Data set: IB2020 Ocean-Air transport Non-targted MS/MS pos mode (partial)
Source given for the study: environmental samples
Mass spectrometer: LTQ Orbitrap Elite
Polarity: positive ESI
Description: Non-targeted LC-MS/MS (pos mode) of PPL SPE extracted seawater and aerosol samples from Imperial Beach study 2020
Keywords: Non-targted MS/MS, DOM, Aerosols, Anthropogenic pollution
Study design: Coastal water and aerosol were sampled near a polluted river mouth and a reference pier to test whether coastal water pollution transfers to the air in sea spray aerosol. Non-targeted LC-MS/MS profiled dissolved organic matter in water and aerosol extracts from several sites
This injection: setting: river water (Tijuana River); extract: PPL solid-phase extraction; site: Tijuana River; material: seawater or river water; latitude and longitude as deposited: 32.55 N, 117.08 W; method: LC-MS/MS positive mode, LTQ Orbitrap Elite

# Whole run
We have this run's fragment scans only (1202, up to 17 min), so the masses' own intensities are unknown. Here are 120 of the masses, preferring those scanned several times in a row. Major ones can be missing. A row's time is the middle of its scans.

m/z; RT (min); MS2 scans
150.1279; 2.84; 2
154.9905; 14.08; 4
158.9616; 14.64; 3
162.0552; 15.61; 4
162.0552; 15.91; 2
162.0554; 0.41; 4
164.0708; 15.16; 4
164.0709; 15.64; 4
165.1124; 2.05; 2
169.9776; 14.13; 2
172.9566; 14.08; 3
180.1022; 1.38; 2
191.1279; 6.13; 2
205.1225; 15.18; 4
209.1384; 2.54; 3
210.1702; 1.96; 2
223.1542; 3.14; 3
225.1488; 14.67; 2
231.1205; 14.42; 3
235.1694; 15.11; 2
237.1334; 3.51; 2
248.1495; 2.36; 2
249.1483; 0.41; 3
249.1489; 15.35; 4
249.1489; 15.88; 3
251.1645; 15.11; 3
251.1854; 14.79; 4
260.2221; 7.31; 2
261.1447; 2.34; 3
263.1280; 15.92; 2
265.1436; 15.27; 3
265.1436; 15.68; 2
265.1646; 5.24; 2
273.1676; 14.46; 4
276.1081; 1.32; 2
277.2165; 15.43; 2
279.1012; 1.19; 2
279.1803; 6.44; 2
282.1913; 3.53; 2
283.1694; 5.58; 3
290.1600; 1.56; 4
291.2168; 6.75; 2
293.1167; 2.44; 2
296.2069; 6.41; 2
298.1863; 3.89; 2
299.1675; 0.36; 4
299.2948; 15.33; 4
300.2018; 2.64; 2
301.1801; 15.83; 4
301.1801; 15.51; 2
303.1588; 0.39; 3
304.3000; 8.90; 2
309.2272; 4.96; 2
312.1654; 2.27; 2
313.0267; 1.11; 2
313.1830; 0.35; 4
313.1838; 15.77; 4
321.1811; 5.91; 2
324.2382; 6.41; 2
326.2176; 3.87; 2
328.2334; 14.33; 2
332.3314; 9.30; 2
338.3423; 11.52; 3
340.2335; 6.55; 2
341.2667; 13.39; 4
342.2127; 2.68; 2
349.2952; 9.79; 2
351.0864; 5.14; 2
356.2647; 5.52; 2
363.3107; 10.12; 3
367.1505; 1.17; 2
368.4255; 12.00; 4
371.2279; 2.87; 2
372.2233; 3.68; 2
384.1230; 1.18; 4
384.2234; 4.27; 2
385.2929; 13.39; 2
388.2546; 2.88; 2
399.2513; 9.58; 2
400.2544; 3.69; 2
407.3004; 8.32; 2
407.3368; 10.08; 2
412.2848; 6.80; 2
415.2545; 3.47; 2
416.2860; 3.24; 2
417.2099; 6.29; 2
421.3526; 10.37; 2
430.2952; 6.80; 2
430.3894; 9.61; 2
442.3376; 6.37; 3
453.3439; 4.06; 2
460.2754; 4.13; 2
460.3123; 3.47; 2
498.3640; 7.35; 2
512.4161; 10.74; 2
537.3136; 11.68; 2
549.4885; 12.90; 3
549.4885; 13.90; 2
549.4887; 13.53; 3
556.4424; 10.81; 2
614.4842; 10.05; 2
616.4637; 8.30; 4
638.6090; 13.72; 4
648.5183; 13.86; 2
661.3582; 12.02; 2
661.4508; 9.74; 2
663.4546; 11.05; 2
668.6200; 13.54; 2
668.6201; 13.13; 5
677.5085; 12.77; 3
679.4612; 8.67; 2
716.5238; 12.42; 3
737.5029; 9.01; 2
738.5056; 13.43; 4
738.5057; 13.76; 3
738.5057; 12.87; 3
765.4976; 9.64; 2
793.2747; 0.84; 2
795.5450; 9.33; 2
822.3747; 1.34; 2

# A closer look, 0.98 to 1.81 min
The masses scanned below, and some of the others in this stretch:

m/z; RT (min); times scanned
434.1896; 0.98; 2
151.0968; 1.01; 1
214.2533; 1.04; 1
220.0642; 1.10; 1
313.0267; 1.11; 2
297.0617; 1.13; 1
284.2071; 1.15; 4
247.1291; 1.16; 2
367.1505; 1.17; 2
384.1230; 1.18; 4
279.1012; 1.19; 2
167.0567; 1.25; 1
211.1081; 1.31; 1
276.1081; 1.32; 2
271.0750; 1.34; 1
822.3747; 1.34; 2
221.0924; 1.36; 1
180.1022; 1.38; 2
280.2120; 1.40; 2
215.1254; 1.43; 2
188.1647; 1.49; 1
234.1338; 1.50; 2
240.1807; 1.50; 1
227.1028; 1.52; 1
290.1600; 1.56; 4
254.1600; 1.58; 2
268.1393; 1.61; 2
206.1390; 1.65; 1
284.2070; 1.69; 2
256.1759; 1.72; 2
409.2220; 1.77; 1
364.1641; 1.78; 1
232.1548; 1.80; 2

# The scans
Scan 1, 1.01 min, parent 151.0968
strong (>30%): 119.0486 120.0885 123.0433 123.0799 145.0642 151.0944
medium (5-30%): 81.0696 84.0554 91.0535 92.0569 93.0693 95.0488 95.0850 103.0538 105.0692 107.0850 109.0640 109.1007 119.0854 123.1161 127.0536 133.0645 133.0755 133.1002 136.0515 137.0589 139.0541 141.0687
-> Ion formula C6H15O4+; adduct and structure open. This scan alone may not settle the call.

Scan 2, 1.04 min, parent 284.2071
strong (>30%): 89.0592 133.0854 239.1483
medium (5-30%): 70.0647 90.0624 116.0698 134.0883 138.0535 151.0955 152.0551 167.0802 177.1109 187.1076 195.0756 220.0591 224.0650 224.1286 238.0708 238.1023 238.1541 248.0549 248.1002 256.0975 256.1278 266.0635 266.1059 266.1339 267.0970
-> Likely formula C12H26O6 ([M+NH4]+, ion C12H30NO6+).
Possible structures for C12H26O6 [M+NH4]+ (probability): 3,6,9,12,15-Pentaoxaheptadecan-1-ol, CCOCCOCCOCCOCCOCCO 0.41; other 0.59
Assigned peaks: 239.1483 C10H23O6+ (C2H7N lost); 152.0551 C4H10NO5+; 151.0955 C6H15O4+; 133.0854 C6H13O3+; 89.0592 C4H9O2+

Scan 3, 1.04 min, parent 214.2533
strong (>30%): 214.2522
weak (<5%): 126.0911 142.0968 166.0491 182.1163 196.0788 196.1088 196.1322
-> Best ion formula, uncertain: C14H32N+.

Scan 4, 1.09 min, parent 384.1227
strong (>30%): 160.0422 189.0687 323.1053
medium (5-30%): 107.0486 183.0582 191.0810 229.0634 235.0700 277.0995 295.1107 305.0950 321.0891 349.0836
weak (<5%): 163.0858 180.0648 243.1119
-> [M+H]+ of C16H21N3O6S; a weak lead is amoxicilloic acid, CC1(C)SC(C(NC(=O)C(N)c2ccc(O)cc2)C(=O)O)NC1C(=O)O or something close to it.
Assigned peaks: 349.0836 C16H17N2O5S+ (H2O + NH3 lost); 323.1053 C15H19N2O4S+ (CH3NO2 lost); 321.0891 C15H17N2O4S+ (CH5NO2 lost); 305.0950 C15H17N2O3S+ (CH5NO3 lost); 295.1107 C14H19N2O3S+ (C2H3NO3 lost); 277.0995 C14H17N2O2S+; 243.1119 C14H15N2O2+; 235.0700 C11H11N2O4+; 229.0634 C9H13N2O3S+; 191.0810 C10H11N2O2+; 183.0582 C8H11N2OS+; 180.0648 C9H10NO3+; 163.0858 C9H11N2O+; 160.0422 C6H10NO2S+; 107.0486 C7H7O+

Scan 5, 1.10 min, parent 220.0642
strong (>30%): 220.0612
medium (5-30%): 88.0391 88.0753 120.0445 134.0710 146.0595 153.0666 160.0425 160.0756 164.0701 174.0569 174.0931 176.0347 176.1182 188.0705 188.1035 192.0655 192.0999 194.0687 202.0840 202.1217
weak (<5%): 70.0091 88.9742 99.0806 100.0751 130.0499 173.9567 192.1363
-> Mass differences fit CH2O2 to 174.0569, C2H4O2 to 160.0425. Fragments with one fitting formula: 134.0710 C7H8N3+, 100.0751 C5H10NO+, 88.0753 C4H10NO+, 88.0391 C3H6NO2+.

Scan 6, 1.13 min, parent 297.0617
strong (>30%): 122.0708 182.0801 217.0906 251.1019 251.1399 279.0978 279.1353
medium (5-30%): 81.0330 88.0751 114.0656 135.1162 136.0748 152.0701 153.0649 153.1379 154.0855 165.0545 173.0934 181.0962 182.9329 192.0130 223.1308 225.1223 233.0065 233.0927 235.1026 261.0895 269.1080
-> Fragments with one fitting formula: 154.0855 C8H12NO2+, 153.0649 C7H9N2O2+, 152.0701 C8H10NO2+, 136.0748 C8H10NO+, 114.0656 C4H8N3O+, 88.0751 C4H10NO+, 81.0330 C5H5O+. Possible markers: 136.0748 (tyrosine immonium).

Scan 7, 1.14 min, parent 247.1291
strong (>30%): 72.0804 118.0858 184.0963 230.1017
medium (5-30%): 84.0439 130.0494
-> [M+H]+ of C10H18N2O5, probably gamma-glutamylvaline, CC(C)C(NC(=O)CCC(N)C(=O)O)C(=O)O.
Possible structures for C10H18N2O5 [M+H]+ (probability): gamma-glutamylvaline, CC(C)C(NC(=O)CCC(N)C(=O)O)C(=O)O 0.71; 2-amino-5-[[(1S)-1-carboxybutyl]amino]-5-oxopentanoic acid, CCCC(NC(=O)CCC(N)C(=O)O)C(=O)O 0.08; other 0.21
Assigned peaks: 230.1017 C10H16NO5+ (NH3 lost); 184.0963 C9H14NO3+ (CH5NO2 lost); 130.0494 C5H8NO3+; 118.0858 C5H12NO2+; 84.0439 C4H6NO+; 72.0804 C4H10N+ valine immonium

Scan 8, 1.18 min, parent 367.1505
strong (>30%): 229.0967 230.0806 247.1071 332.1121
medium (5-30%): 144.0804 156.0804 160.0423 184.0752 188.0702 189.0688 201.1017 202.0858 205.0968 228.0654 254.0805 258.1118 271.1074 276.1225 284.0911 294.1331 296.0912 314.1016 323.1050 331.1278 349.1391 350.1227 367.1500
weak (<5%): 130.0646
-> Likely 1-beta-D-Glucopyranosyl-L-tryptophan, NC(Cc1cn(C2OC(CO)C(O)C(O)C2O)c2ccccc12)C(=O)O or a close isomer (C17H22N2O7, [M+H]+).
Assigned peaks: 367.1500 precursor; 350.1227 C17H20NO7+ (NH3 lost); 332.1121 C17H18NO6+ (H2O + NH3 lost); 331.1278 C17H19N2O5+ (2 H2O lost); 314.1016 C17H16NO5+ (2 H2O + NH3 lost); 296.0912 C17H14NO4+; 294.1331 C15H20NO5+ (C2H3NO2 lost); 284.0911 C16H14NO4+; 276.1225 C15H18NO4+ (C2H5NO3 lost); 271.1074 C15H15N2O3+; 258.1118 C15H16NO3+; 254.0805 C15H12NO3+; 247.1071 C13H15N2O3+; 230.0806 C13H12NO3+; 229.0967 C13H13N2O2+; 205.0968 C11H13N2O2+; 202.0858 C12H12NO2+; 201.1017 C12H13N2O+; 189.0688 C15H9+; 188.0702 C11H10NO2+; 184.0752 C12H10NO+; 156.0804 C11H10N+; 144.0804 C10H10N+; 130.0646 C9H8N+

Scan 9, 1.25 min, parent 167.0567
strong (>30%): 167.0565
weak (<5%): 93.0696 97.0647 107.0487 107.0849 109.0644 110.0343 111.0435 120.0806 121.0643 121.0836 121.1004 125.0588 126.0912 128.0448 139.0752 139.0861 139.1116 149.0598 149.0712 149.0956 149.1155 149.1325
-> Ion formula C6H7N4O2+; adduct and structure open.

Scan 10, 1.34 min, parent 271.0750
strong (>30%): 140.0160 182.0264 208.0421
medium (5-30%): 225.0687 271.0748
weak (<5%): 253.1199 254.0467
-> [M+H]+ of C11H14N2O4S, probably 3-(Cystein-S-yl)paracetamol, CC(=O)Nc1ccc(O)c(SCC(N)C(=O)O)c1.
Possible structures for C11H14N2O4S [M+H]+ (probability): 3-(Cystein-S-yl)paracetamol, CC(=O)Nc1ccc(O)c(SCC(N)C(=O)O)c1 0.75; other 0.25
Assigned peaks: 271.0748 precursor; 254.0467 C11H12NO4S+ (NH3 lost); 225.0687 C10H13N2O2S+ (CH2O2 lost); 208.0421 C10H10NO2S+ (CH5NO2 lost); 182.0264 C8H8NO2S+ (C3H7NO2 lost); 140.0160 C6H6NOS+

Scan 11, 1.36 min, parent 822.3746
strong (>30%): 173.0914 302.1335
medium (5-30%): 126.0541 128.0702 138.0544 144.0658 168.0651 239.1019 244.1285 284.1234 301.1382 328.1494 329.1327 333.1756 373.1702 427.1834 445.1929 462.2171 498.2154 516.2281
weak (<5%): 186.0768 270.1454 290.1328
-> Best ion formula, uncertain: C33H56N7O17+.
Assigned peaks: 516.2281 C21H34N5O10+; 498.2154 C20H36NO13+; 373.1702 C15H25N4O7+; 333.1756 C13H25N4O6+; 329.1327 C14H21N2O7+; 302.1335 C12H20N3O6+; 301.1382 C13H21N2O6+; 290.1328 C11H20N3O6+; 270.1454 C13H16N7+; 239.1019 C11H15N2O4+; 186.0768 C9H8N5+; 173.0914 C7H13N2O3+; 168.0651 C8H10NO3+; 144.0658 C6H10NO3+; 138.0544 C7H8NO2+; 128.0702 C6H10NO2+; 126.0541 C6H8NO2+

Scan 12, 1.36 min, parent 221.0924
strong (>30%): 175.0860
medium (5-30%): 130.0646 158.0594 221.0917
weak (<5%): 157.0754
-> [M+H]+ of C11H12N2O3; best candidate, uncertain: Oxindolylalanine, NC(CC1C(=O)Nc2ccccc21)C(=O)O. Likely class: Indoles and derivatives.
Possible structures for C11H12N2O3 [M+H]+ (probability): Oxindolylalanine, NC(CC1C(=O)Nc2ccccc21)C(=O)O 0.64; O=C(O)C1CC2c3ccccc3NOC2N1 0.04; 2-(3-amino-2-oxo-3,4-dihydro-1H-quinolin-4-yl)acetic acid, NC1C(=O)Nc2ccccc2C1CC(=O)O 0.04; O=C(O)C1CC2(O)c3ccccc3NC2N1 0.03; other 0.25
Assigned peaks: 221.0917 precursor; 175.0860 C10H11N2O+ (CH2O2 lost); 158.0594 C10H8NO+ (CH5NO2 lost); 157.0754 C10H9N2+ (CH2O2 + H2O lost); 130.0646 C9H8N+ (C2H5NO3 lost)

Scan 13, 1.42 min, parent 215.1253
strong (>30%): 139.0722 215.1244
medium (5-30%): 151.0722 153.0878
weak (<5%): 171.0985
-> [M+H]+ of C7H14N6O2; a weak lead is 2-N,4-N-bis(methoxymethyl)-1,3,5-triazine-2,4,6-triamine, COCNc1nc(N)nc(NCOC)n1 or something close to it.

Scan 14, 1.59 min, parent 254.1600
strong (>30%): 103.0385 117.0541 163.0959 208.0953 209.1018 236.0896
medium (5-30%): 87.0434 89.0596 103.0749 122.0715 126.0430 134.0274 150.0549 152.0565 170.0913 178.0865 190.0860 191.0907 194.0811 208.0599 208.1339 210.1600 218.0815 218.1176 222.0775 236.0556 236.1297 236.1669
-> Likely formula C10H20O6 ([M+NH4]+, ion C10H24NO6+). This scan alone may not settle the call.
Assigned peaks: 209.1018 C8H17O6+ (C2H7N lost); 191.0907 C8H15O5+; 163.0959 C7H15O4+ (C3H9NO2 lost); 117.0541 C5H9O3+; 103.0749 C5H11O2+; 103.0385 C4H7O3+; 89.0596 C4H9O2+; 87.0434 C4H7O2+

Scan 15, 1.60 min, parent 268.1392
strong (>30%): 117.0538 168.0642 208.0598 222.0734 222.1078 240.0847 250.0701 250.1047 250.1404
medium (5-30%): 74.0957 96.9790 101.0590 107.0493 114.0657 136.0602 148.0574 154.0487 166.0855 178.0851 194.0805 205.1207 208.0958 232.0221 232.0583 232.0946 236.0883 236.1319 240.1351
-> Best ion formula, uncertain: C10H22NO7+. The call may need more than this one scan.

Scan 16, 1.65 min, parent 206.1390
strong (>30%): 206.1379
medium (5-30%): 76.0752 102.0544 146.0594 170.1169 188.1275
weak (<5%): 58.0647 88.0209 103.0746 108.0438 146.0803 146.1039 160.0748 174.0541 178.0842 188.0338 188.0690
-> [M+H]+ of C9H19NO4, probably Dexpanthenol, CC(C)(CO)C(O)C(=O)NCCCO.
Possible structures for C9H19NO4 [M+H]+ (probability): Dexpanthenol, CC(C)(CO)C(O)C(=O)NCCCO 0.81; other 0.19
Assigned peaks: 206.1379 precursor; 188.1275 C9H18NO3+ (H2O lost); 170.1169 C9H16NO2+ (2 H2O lost); 146.0803 C6H12NO3+ (C3H8O lost); 108.0438 C6H6NO+; 103.0746 C5H11O2+; 102.0544 C4H8NO2+; 76.0752 C3H10NO+; 58.0647 C3H8N+

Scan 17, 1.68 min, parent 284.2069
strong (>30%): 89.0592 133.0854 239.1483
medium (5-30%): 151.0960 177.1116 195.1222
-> [M+NH4]+ of C12H26O6; best candidate, uncertain: 3,6,9,12,15-Pentaoxaheptadecan-1-ol, CCOCCOCCOCCOCCOCCO.
Possible structures for C12H26O6 [M+NH4]+ (probability): 3,6,9,12,15-Pentaoxaheptadecan-1-ol, CCOCCOCCOCCOCCOCCO 0.54; other 0.46
Assigned peaks: 239.1483 C10H23O6+ (C2H7N lost); 195.1222 C8H19O5+ (C4H11NO lost); 151.0960 C6H15O4+; 133.0854 C6H13O3+; 89.0592 C4H9O2+

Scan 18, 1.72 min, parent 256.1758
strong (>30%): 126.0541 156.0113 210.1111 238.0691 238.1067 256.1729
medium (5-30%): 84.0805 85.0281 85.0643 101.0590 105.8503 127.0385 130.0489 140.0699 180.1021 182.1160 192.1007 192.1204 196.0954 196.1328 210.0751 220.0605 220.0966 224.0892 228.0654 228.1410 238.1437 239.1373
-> Best ion formula, uncertain: C10H26NO6+. Another ion of the same compound would help confirm this.

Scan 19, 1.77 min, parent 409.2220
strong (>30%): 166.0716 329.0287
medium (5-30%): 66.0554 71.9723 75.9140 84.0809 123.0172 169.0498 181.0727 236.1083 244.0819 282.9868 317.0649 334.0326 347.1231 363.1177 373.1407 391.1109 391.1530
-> Fragments with one fitting formula: 169.0498 C9H5N4+, 166.0716 C6H8N5O+.

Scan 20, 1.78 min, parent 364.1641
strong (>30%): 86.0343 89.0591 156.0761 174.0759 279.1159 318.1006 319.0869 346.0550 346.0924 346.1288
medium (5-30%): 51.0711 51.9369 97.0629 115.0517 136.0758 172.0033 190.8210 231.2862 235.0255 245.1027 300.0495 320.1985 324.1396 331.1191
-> Fragments with one fitting formula: 156.0761 C6H10N3O2+, 89.0591 C4H9O2+. Possible markers: 89.0591 (polyethylene glycol unit).

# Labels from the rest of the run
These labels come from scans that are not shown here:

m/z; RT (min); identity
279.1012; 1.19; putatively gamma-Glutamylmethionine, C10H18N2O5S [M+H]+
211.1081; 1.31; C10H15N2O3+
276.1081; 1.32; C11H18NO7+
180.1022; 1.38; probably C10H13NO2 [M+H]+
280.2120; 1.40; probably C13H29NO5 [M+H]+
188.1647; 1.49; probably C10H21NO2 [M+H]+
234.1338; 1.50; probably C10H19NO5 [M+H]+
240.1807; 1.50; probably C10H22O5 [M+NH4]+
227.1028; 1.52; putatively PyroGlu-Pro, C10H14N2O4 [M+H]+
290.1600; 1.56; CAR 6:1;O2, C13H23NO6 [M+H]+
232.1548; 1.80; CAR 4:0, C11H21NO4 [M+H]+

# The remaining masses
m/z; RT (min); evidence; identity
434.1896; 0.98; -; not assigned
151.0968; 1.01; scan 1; probably C6H15O4+
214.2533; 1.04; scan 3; tentatively C14H32N+
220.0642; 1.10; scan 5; not assigned
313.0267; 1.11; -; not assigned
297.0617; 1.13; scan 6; not assigned
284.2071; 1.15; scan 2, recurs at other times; probably C12H26O6 [M+NH4]+ (perhaps background, or a peak's tail)
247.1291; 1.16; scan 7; likely gamma-glutamylvaline, C10H18N2O5 [M+H]+
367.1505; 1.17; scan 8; likely 1-beta-D-Glucopyranosyl-L-tryptophan or an isomer, C17H22N2O7 [M+H]+
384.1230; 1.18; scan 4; tentatively amoxicilloic acid or an isomer, C16H21N3O6S [M+H]+
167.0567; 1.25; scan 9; probably C6H7N4O2+
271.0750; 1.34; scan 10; likely 3-(Cystein-S-yl)paracetamol, C11H14N2O4S [M+H]+
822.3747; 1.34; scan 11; tentatively C33H56N7O17+
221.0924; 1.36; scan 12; tentatively Oxindolylalanine, C11H12N2O3 [M+H]+
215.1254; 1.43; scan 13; tentatively 2-N,4-N-bis(methoxymethyl)-1,3,5-triazine-2,4,6-triamine or an isomer, C7H14N6O2 [M+H]+, usually a lab contaminant
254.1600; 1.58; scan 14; probably C10H20O6 [M+NH4]+
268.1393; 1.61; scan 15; tentatively C10H22NO7+
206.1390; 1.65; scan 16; likely Dexpanthenol, C9H19NO4 [M+H]+
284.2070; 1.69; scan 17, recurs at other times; tentatively 3,6,9,12,15-Pentaoxaheptadecan-1-ol, C12H26O6 [M+NH4]+, usually a lab contaminant (perhaps background, or a peak's tail)
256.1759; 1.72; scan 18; tentatively C10H26NO6+
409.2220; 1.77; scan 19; not assigned
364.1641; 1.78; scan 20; not assigned